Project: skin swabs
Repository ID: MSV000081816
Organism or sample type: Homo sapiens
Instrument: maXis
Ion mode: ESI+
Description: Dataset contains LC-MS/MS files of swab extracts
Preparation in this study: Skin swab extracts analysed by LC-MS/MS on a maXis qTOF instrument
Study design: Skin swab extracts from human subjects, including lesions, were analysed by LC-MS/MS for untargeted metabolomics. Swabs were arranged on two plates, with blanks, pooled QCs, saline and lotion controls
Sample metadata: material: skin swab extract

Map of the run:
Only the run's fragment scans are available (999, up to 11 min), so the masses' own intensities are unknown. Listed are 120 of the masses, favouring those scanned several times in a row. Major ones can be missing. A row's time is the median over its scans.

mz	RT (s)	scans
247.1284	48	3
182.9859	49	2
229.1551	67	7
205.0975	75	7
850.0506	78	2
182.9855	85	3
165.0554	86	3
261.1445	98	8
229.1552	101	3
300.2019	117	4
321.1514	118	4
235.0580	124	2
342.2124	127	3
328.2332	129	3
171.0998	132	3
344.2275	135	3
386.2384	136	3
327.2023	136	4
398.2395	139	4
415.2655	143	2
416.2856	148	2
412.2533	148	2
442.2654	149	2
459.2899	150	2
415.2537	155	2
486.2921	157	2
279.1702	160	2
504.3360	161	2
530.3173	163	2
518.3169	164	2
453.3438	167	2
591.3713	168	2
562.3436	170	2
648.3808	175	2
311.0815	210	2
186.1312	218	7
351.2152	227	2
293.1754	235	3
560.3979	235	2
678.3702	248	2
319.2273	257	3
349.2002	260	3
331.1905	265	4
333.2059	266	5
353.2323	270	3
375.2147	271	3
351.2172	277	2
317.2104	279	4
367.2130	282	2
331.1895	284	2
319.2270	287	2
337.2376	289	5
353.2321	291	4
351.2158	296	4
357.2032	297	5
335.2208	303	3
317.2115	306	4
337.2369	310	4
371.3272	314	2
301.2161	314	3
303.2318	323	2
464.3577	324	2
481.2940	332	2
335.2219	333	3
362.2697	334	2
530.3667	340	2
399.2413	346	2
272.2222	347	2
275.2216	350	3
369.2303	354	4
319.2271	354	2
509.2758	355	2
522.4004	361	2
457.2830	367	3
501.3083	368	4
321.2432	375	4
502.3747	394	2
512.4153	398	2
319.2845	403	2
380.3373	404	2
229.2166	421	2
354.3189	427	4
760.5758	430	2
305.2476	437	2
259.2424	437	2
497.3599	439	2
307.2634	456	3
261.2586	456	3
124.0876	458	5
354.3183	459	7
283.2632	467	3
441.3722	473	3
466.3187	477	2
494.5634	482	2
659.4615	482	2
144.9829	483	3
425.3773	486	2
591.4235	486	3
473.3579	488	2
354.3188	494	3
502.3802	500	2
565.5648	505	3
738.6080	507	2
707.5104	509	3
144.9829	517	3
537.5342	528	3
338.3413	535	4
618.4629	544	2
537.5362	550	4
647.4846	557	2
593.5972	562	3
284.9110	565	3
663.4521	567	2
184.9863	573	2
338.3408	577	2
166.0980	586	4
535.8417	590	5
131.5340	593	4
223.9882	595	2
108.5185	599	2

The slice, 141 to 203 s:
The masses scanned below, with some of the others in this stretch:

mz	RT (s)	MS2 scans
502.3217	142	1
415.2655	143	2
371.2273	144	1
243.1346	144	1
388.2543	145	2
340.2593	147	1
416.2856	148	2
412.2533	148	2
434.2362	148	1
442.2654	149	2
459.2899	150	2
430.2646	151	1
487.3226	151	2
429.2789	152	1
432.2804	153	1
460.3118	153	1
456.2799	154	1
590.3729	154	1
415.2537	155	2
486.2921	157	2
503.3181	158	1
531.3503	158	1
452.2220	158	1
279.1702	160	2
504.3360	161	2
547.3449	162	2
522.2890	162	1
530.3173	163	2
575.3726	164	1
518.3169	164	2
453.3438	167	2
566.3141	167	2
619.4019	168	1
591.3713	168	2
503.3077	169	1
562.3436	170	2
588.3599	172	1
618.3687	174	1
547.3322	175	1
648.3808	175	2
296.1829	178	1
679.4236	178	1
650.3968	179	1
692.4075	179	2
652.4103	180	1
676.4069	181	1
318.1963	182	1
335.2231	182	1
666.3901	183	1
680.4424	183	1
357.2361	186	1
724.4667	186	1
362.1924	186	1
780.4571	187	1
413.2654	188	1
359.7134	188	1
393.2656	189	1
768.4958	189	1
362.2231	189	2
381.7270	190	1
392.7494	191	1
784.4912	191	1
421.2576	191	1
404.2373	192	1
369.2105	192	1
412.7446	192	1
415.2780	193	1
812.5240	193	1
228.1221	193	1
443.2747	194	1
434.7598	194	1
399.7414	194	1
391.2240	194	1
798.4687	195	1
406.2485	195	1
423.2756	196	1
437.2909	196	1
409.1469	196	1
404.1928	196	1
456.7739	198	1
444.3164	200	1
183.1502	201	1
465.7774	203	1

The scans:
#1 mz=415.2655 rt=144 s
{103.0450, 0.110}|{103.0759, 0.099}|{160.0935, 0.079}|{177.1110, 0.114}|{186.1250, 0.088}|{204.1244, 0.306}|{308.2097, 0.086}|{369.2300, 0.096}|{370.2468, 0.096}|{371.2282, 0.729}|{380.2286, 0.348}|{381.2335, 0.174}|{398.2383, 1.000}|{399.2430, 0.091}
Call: Tentative composition C17H39N2O9+. This ion alone may not settle the call. Estimated probability 0.62.
Peaks:
- 103.0759 = C5H11O2+
- 177.1110 = C8H17O4+
- 204.1244 = C9H18NO4+
- 308.2097 = C14H30NO6+
- 370.2468 = C16H36NO8+
- 371.2282 = C16H35O9+
- 380.2286 = C17H34NO8+
- 398.2383 = C17H36NO9+

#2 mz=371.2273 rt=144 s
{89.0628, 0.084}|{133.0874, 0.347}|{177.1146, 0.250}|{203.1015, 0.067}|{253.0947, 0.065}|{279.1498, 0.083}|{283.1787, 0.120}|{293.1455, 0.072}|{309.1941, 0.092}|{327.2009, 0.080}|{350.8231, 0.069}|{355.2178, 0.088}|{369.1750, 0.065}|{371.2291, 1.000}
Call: Composition C16H35O9+; not identified further.

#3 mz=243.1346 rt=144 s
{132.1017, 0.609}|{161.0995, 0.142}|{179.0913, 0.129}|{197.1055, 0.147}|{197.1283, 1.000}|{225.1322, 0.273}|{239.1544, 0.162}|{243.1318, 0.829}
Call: Tentative composition C11H19N2O4+. Estimated probability 0.72.
Peaks:
- 132.1017 = C6H14NO2+
- 197.1283 = C10H17N2O2+
- 243.1318 = C11H19N2O4+ (precursor)
Ranked candidates for C11H18N2O4 [M+H]+:
- Pyroglutamylleucine, CC(C)CC(NC(=O)C1CCC(=O)N1)C(=O)O (0.10)
- not listed (0.90)

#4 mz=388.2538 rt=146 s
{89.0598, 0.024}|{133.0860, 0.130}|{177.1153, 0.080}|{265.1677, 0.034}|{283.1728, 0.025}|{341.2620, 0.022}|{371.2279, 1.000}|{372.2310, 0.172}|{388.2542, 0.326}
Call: [M+NH4]+ of C16H34O9, probably Octaethylene glycol, OCCOCCOCCOCCOCCOCCOCCOCCO. Estimated probability 0.89. Likely class: Organooxygen compounds.
Peaks:
- 133.0860 = C6H13O3+
- 371.2279 = C16H35O9+
- 388.2542 = C16H38NO9+ (precursor)
Ranked candidates for C16H34O9 [M+NH4]+:
- Octaethylene glycol, OCCOCCOCCOCCOCCOCCOCCOCCO (0.89)
- not listed (0.11)

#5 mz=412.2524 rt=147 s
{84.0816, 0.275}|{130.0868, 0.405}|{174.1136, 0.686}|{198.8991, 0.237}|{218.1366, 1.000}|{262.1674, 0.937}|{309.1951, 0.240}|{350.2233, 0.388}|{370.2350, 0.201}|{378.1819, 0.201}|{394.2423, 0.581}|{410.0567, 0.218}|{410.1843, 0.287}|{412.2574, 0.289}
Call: [M+CH3CN+H]+ of C16H34O9; best candidate, uncertain: Octaethylene glycol, OCCOCCOCCOCCOCCOCCOCCOCCO. This ion alone may not settle the call. Estimated probability 0.51.
Peaks:
- 84.0816 = C5H10N+
- 130.0868 = C6H12NO2+
- 174.1136 = C8H16NO3+
- 218.1366 = C10H20NO4+
- 262.1674 = C12H24NO5+
- 394.2423 = C18H36NO8+
- 412.2574 = C18H38NO9+ (precursor)

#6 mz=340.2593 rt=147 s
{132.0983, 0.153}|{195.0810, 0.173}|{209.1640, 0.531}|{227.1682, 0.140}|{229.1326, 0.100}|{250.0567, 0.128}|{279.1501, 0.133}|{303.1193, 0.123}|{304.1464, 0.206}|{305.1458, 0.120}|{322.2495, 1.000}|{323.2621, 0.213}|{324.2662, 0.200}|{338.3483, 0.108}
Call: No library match. Tentative formulas, best first: C18H34N3O3+, score 0.47. Losses from the precursor: H2O to 322.2495.

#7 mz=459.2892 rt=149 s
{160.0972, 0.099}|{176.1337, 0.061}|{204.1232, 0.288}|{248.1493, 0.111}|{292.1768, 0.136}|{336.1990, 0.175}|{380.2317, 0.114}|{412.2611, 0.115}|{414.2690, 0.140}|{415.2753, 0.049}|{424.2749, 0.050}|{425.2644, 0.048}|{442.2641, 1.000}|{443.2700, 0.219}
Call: Tentative composition C19H43N2O10+. This ion alone may not settle the call. Estimated probability 0.80.
Peaks:
- 160.0972 = C7H14NO3+
- 204.1232 = C9H18NO4+
- 248.1493 = C11H22NO5+
- 380.2317 = C17H34NO8+
- 414.2690 = C18H40NO9+
- 442.2641 = C19H40NO10+

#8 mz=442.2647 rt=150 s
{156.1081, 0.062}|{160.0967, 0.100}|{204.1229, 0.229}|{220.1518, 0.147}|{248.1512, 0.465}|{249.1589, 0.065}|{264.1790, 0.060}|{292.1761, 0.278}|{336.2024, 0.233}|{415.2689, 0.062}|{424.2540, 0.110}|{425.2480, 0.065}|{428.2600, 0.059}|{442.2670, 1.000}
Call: Likely formula C19H39NO10 ([M+H]+, ion C19H40NO10+). Estimated probability 0.79.
Peaks:
- 160.0967 = C7H14NO3+
- 204.1229 = C9H18NO4+
- 220.1518 = C10H22NO4+
- 248.1512 = C11H22NO5+
- 264.1790 = C12H26NO5+
- 292.1761 = C13H26NO6+
- 336.2024 = C15H30NO7+
- 424.2540 = C19H38NO9+
- 442.2670 = C19H40NO10+ (precursor)
Ranked candidates for C19H39NO10 [M+H]+:
- O=CN(CCOCCOCCOCCO)CCOCCOCCOCCOCCO (in silico) (0.19)
- not listed (0.81)

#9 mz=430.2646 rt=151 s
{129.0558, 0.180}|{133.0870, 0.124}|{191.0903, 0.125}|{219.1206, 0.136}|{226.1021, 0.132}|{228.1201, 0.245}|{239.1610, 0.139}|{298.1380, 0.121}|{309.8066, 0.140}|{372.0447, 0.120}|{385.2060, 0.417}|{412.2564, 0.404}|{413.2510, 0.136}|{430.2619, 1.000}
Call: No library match. Formula: undetermined. Losses from the precursor: H2O to 412.2564, C2H7N to 385.2060.

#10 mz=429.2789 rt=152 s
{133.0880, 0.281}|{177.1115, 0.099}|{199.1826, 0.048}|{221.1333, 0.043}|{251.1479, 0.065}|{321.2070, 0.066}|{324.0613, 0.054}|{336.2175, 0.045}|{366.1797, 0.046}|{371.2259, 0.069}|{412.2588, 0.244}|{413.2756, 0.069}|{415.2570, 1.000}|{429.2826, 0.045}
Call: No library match. Tentative formulas, best first: C22H41N2O4S+, score 0.10.

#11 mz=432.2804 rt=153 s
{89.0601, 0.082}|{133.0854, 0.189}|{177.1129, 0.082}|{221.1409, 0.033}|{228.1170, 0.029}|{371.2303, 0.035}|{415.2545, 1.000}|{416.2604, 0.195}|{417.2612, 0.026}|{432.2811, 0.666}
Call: [M+NH4]+ of C18H38O10, probably Nonaethylene glycol, OCCOCCOCCOCCOCCOCCOCCOCCOCCO. Estimated probability 0.87. Likely class: Organooxygen compounds.
Peaks:
- 89.0601 = C4H9O2+
- 133.0854 = C6H13O3+
- 177.1129 = C8H17O4+
- 415.2545 = C18H39O10+
- 432.2811 = C18H42NO10+ (precursor)
Ranked candidates for C18H38O10 [M+NH4]+:
- Nonaethylene glycol, OCCOCCOCCOCCOCCOCCOCCOCCOCCO (0.87)
- not listed (0.13)

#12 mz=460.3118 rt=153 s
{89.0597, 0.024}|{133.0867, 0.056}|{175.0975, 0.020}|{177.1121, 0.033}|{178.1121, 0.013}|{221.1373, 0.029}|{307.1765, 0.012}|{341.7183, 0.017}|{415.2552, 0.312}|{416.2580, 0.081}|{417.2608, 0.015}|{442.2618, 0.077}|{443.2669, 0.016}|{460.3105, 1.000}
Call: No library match. Formula: undetermined. Losses from the precursor: C2H7N to 415.2552. Fragments with one fitting formula: 89.0597 C4H9O2+.

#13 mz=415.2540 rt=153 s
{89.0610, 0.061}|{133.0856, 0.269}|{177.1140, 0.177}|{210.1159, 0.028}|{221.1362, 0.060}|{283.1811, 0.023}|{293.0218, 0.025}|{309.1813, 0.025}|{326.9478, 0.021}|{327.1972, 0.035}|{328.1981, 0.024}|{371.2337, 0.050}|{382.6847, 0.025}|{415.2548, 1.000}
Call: Elutes with scan 11, and together they fit one molecule, C18H38O10, as [M+NH4]+ there and [M+H]+ here. [M+H]+ of C18H38O10, probably Nonaethylene glycol, OCCOCCOCCOCCOCCOCCOCCOCCOCCO. Estimated probability 0.79. Likely class: Organooxygen compounds.
Peaks:
- 89.0610 = C4H9O2+
- 133.0856 = C6H13O3+
- 177.1140 = C8H17O4+
- 221.1362 = C10H21O5+
- 327.1972 = C14H31O8+
- 415.2548 = C18H39O10+ (precursor)
Ranked candidates for C18H38O10 [M+H]+:
- Nonaethylene glycol, OCCOCCOCCOCCOCCOCCOCCOCCOCCO (0.79)
- OCCOCCOCCOCC(COCCO)COCCOCCOCCO (0.07)
- OCCOCCOCCOCCOCCOCC(O)CCC(CO)(CO)CO (0.05)
- not listed (0.09)

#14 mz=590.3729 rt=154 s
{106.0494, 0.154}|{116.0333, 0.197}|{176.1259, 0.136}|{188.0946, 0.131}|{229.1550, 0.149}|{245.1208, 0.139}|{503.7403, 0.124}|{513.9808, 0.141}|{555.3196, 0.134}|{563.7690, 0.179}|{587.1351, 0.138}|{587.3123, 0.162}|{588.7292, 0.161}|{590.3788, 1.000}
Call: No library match. Formula: undetermined. Fragments with one fitting formula: 116.0333 C4H6NO3+, 106.0494 C3H8NO3+.

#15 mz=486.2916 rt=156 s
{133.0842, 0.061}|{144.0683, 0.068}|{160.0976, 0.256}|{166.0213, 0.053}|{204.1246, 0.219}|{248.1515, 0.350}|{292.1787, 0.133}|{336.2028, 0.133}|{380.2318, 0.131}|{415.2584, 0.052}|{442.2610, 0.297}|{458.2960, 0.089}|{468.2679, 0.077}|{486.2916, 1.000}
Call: Tentative composition C21H44NO11+. Estimated probability 0.57.
Peaks:
- 133.0842 = C6H13O3+
- 160.0976 = C7H14NO3+
- 204.1246 = C9H18NO4+
- 248.1515 = C11H22NO5+
- 336.2028 = C15H30NO7+
- 380.2318 = C17H34NO8+
- 442.2610 = C19H40NO10+
- 458.2960 = C20H44NO10+
- 486.2916 = C21H44NO11+ (precursor)

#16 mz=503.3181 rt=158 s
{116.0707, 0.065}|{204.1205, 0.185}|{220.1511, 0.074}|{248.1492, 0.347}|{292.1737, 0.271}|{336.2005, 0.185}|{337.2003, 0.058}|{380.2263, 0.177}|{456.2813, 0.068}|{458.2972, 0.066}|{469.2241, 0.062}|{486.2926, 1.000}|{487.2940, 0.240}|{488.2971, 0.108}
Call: Tentative composition C21H47N2O11+. This ion alone may not settle the call. Estimated probability 0.52.
Peaks:
- 116.0707 = C5H10NO2+
- 204.1205 = C9H18NO4+
- 248.1492 = C11H22NO5+
- 456.2813 = C20H42NO10+
- 458.2972 = C20H44NO10+
- 486.2926 = C21H44NO11+

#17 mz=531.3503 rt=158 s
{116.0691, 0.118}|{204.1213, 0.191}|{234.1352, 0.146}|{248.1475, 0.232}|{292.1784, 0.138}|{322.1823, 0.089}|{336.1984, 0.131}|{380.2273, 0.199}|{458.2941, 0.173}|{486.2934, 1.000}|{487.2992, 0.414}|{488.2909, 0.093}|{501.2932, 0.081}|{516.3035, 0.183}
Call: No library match. Formula: undetermined. Losses from the precursor: C2H7N to 486.2934. Fragments with one fitting formula: 116.0691 C5H10NO2+.

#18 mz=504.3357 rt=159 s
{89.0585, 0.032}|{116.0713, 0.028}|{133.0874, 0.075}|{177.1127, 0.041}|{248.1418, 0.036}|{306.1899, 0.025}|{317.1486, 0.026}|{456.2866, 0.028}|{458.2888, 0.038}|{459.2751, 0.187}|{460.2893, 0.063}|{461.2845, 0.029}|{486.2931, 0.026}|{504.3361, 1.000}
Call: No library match. Formula: undetermined. Losses from the precursor: C2H7N to 459.2751. Fragments with one fitting formula: 116.0713 C5H10NO2+, 89.0585 C4H9O2+.

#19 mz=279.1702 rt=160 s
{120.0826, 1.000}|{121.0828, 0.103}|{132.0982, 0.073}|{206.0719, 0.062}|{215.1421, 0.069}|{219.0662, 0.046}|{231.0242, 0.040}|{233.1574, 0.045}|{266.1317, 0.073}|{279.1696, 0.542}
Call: Tentative composition C15H23N2O3+. A better scan would help confirm this. Much of the strong signal is not assigned to this ion.

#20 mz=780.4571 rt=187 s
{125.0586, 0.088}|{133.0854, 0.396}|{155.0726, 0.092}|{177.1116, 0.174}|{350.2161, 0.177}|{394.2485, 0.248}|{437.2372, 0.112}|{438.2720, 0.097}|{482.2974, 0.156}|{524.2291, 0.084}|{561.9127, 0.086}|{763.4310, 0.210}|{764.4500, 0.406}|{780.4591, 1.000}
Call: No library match. Formula: undetermined. Losses from the precursor: NH3 to 763.4310.

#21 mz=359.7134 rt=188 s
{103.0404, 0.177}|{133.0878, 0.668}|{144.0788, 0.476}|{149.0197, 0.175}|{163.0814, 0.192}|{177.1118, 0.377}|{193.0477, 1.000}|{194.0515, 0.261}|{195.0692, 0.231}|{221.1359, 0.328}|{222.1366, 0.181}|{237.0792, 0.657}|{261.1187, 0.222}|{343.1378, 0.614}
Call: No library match. Formula: undetermined.

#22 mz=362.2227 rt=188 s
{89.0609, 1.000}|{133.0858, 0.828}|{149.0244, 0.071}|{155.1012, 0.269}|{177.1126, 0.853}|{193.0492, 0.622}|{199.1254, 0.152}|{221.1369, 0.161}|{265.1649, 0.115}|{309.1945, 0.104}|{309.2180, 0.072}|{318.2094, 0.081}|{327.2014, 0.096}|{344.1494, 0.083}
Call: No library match. Formula: undetermined. Fragments with one fitting formula: 89.0609 C4H9O2+.

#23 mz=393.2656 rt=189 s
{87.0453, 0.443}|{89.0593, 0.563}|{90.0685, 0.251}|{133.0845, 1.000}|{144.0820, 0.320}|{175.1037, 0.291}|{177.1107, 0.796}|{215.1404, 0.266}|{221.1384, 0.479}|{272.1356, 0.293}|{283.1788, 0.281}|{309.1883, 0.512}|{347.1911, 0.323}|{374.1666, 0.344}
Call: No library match. Formula: undetermined. Fragments with one fitting formula: 89.0593 C4H9O2+, 87.0453 C4H7O2+.

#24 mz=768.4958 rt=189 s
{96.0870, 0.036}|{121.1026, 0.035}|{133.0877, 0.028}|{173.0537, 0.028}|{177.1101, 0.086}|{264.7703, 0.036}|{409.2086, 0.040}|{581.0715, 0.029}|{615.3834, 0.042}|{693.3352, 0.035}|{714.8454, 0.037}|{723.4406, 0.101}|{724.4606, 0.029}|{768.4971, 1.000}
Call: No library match. Formula: undetermined. Losses from the precursor: C2H7N to 723.4406. Fragments with one fitting formula: 173.0537 C6H9N2O4+, 121.1026 C9H13+.

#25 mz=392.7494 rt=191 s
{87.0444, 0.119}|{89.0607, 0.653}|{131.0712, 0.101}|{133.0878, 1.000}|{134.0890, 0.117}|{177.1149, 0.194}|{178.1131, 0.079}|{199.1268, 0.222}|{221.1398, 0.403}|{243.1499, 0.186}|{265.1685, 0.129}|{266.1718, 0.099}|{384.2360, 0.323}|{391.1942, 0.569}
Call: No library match. Formula: undetermined. Fragments with one fitting formula: 89.0607 C4H9O2+, 87.0444 C4H7O2+.

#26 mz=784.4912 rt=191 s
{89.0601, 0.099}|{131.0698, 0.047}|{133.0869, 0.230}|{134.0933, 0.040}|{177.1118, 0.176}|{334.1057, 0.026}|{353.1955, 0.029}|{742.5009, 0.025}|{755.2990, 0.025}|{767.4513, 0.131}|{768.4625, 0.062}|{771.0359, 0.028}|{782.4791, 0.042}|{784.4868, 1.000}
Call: Tentative composition C34H74NO18+. Estimated probability 0.75.
Peaks:
- 89.0601 = C4H9O2+
- 131.0698 = C6H11O3+
- 133.0869 = C6H13O3+
- 177.1118 = C8H17O4+
- 334.1057 = C20H16NO4+
- 353.1955 = C19H29O6+
- 768.4625 = C33H70NO18+
- 784.4868 = C34H74NO18+ (precursor)

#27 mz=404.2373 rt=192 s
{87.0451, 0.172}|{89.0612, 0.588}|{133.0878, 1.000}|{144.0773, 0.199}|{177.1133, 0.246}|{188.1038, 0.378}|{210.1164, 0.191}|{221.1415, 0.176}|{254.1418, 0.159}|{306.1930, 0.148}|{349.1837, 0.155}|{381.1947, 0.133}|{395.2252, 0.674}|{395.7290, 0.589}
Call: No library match. Formula: undetermined. Fragments with one fitting formula: 89.0612 C4H9O2+, 87.0451 C4H7O2+.

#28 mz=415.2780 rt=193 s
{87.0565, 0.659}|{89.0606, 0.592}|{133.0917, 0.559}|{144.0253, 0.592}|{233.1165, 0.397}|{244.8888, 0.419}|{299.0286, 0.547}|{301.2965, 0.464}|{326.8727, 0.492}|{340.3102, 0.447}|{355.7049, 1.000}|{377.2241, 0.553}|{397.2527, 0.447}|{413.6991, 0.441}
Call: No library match. Formula: undetermined. Fragments with one fitting formula: 89.0606 C4H9O2+, 87.0565 C3H7N2O+.

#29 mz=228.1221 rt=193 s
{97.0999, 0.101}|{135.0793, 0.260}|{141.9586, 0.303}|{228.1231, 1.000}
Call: Tentative composition C9H19NNaO4+. This ion alone may not settle the call. Estimated probability 0.84.
Peaks:
- 97.0999 = C7H13+

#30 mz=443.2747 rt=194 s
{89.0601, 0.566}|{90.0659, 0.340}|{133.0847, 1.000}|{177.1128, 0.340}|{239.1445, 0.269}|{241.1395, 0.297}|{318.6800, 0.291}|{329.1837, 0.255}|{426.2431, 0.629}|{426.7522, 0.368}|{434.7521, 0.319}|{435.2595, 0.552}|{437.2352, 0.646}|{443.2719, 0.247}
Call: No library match. Formula: undetermined. Fragments with one fitting formula: 89.0601 C4H9O2+.

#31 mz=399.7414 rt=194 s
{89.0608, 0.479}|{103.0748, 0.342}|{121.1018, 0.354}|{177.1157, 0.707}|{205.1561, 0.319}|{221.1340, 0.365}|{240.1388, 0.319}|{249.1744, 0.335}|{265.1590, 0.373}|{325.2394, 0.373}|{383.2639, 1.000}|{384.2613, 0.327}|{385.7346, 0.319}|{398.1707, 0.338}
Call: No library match. Formula: undetermined. Fragments with one fitting formula: 121.1018 C9H13+, 89.0608 C4H9O2+.

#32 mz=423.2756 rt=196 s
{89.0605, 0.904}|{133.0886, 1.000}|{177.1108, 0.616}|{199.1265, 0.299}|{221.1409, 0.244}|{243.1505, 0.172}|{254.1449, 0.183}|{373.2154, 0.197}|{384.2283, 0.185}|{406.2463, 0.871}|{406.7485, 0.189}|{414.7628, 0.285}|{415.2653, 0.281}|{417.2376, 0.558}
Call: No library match. Formula: undetermined. Losses from the precursor: NH3 to 406.2463. Fragments with one fitting formula: 89.0605 C4H9O2+.

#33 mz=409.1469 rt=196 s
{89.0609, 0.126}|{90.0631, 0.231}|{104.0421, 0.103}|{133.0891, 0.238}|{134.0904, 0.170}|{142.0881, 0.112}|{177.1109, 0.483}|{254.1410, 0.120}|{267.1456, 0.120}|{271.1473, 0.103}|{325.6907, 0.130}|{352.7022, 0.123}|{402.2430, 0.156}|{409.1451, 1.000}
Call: Composition C18H26NaO9+; not identified further. This ion alone may not settle the call.

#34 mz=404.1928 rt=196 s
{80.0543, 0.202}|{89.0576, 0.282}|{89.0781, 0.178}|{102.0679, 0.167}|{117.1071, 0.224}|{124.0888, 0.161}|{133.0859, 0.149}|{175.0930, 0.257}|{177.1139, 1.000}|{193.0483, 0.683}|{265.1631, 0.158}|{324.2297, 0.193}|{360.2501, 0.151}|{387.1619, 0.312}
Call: Composition C18H30NO9+; not identified further. Estimated probability 0.92. Likely class: Benzene and substituted derivatives. A better scan would help confirm this.
Peaks:
- 133.0859 = C6H13O3+
- 193.0483 = C10H9O4+
- 265.1631 = C12H25O6+
- 387.1619 = C18H27O9+

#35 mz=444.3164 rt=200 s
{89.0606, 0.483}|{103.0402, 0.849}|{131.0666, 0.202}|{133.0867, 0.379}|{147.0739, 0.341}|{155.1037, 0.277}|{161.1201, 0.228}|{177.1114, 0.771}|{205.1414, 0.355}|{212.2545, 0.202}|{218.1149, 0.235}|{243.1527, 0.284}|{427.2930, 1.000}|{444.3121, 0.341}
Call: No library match. Formula: undetermined. Losses from the precursor: NH3 to 427.2930. Fragments with one fitting formula: 89.0606 C4H9O2+.

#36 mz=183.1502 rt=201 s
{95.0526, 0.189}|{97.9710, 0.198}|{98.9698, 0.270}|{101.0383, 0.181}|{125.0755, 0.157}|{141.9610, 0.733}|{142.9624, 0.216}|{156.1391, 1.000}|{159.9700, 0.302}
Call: Likely formula C10H18N2O ([M+H]+, ion C10H19N2O+). Much of the strong signal is not assigned to this ion.

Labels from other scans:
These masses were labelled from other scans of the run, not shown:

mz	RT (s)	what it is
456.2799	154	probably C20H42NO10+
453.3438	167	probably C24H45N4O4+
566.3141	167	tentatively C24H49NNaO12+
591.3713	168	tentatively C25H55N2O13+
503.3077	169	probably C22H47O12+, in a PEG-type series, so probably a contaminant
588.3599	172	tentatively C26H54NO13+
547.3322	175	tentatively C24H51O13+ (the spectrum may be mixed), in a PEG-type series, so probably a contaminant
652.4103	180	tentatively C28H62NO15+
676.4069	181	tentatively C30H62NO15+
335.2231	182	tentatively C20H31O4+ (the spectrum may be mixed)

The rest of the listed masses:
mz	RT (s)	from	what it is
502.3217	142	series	likely a PEG-type polymer or detergent, in a series 44.026 Da apart in neutral mass
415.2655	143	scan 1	tentatively C17H39N2O9+
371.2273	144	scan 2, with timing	probably [M+H]+ of the molecule that gives 388.2543 (likely Octaethylene glycol), usually a lab contaminant
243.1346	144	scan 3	tentatively C11H19N2O4+
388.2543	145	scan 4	likely Octaethylene glycol, C16H34O9 [M+NH4]+, usually a lab contaminant
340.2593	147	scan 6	unknown
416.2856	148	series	likely a PEG-type polymer or detergent, in a series 44.026 Da apart in neutral mass
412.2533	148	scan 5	tentatively Octaethylene glycol, C16H34O9 [M+CH3CN+H]+, usually a lab contaminant
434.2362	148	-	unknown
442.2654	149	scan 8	probably C19H39NO10 [M+H]+, in a PEG-type series, so probably a contaminant
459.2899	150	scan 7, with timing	probably [M+NH4]+ of the molecule that gives 442.2654 (C19H39NO10), in a PEG-type series, so probably a contaminant
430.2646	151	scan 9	unknown
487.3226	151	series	likely a PEG-type polymer or detergent, in a series 44.026 Da apart in neutral mass
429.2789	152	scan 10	unknown
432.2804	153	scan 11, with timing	probably [M+NH4]+ of the molecule that gives 415.2537 (likely Nonaethylene glycol), usually a lab contaminant
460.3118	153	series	likely a PEG-type polymer or detergent, in a series 44.026 Da apart in neutral mass
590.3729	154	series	likely a PEG-type polymer or detergent, in a series 44.026 Da apart in neutral mass
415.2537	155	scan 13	likely Nonaethylene glycol, C18H38O10 [M+H]+, usually a lab contaminant
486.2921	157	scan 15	tentatively C21H44NO11+, in a PEG-type series, so probably a contaminant
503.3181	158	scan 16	tentatively C21H47N2O11+
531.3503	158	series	likely a PEG-type polymer or detergent, in a series 44.026 Da apart in neutral mass
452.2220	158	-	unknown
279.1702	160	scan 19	tentatively C15H23N2O3+ (the spectrum may be mixed)
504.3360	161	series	likely a PEG-type polymer or detergent, in a series 44.026 Da apart in neutral mass
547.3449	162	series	likely a PEG-type polymer or detergent, in a series 44.026 Da apart in neutral mass
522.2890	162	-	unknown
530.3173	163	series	likely a PEG-type polymer or detergent, in a series 44.026 Da apart in neutral mass
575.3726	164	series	likely a PEG-type polymer or detergent, in a series 44.026 Da apart in neutral mass
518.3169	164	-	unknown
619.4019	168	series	likely a PEG-type polymer or detergent, in a series 44.026 Da apart in neutral mass
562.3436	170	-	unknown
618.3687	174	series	likely a PEG-type polymer or detergent, in a series 44.026 Da apart in neutral mass
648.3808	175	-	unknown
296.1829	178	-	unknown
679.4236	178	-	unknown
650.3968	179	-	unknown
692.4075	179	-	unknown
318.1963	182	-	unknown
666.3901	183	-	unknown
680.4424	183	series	likely a PEG-type polymer or detergent, in a series 44.026 Da apart in neutral mass
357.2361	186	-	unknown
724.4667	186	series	likely a PEG-type polymer or detergent, in a series 44.026 Da apart in neutral mass
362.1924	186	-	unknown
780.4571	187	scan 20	unknown
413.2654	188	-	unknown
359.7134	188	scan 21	unknown
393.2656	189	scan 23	unknown
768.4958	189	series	likely a PEG-type polymer or detergent, in a series 44.026 Da apart in neutral mass
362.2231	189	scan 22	unknown
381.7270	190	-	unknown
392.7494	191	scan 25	unknown
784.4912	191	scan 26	tentatively C34H74NO18+
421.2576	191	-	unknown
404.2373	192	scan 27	unknown
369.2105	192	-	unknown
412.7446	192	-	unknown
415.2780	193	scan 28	unknown
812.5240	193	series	likely a PEG-type polymer or detergent, in a series 44.026 Da apart in neutral mass
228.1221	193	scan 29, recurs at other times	tentatively C9H19NNaO4+ (perhaps background, or a peak's tail)
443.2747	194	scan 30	unknown
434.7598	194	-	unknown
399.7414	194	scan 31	unknown
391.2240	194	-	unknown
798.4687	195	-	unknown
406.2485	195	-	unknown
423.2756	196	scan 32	unknown
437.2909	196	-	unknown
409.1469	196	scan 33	probably C18H26NaO9+
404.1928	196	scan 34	probably C18H30NO9+
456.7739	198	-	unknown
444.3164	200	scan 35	unknown
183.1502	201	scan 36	probably C10H18N2O [M+H]+ (the spectrum may be mixed)
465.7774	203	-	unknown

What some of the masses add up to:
- At 145 s, 2 masses probably come from one molecule, likely Octaethylene glycol (C16H34O9), usually a lab contaminant: 388.2543 [M+NH4]+ and 371.2273 [M+H]+.
- At 149 s, 2 masses probably come from one molecule, C19H39NO10, in a PEG-type series, so probably a contaminant: 442.2654 [M+H]+ and 459.2899 [M+NH4]+.
- At 155 s, 2 masses probably come from one molecule, likely Nonaethylene glycol (C18H38O10), usually a lab contaminant: 415.2537 [M+H]+ and 432.2804 [M+NH4]+.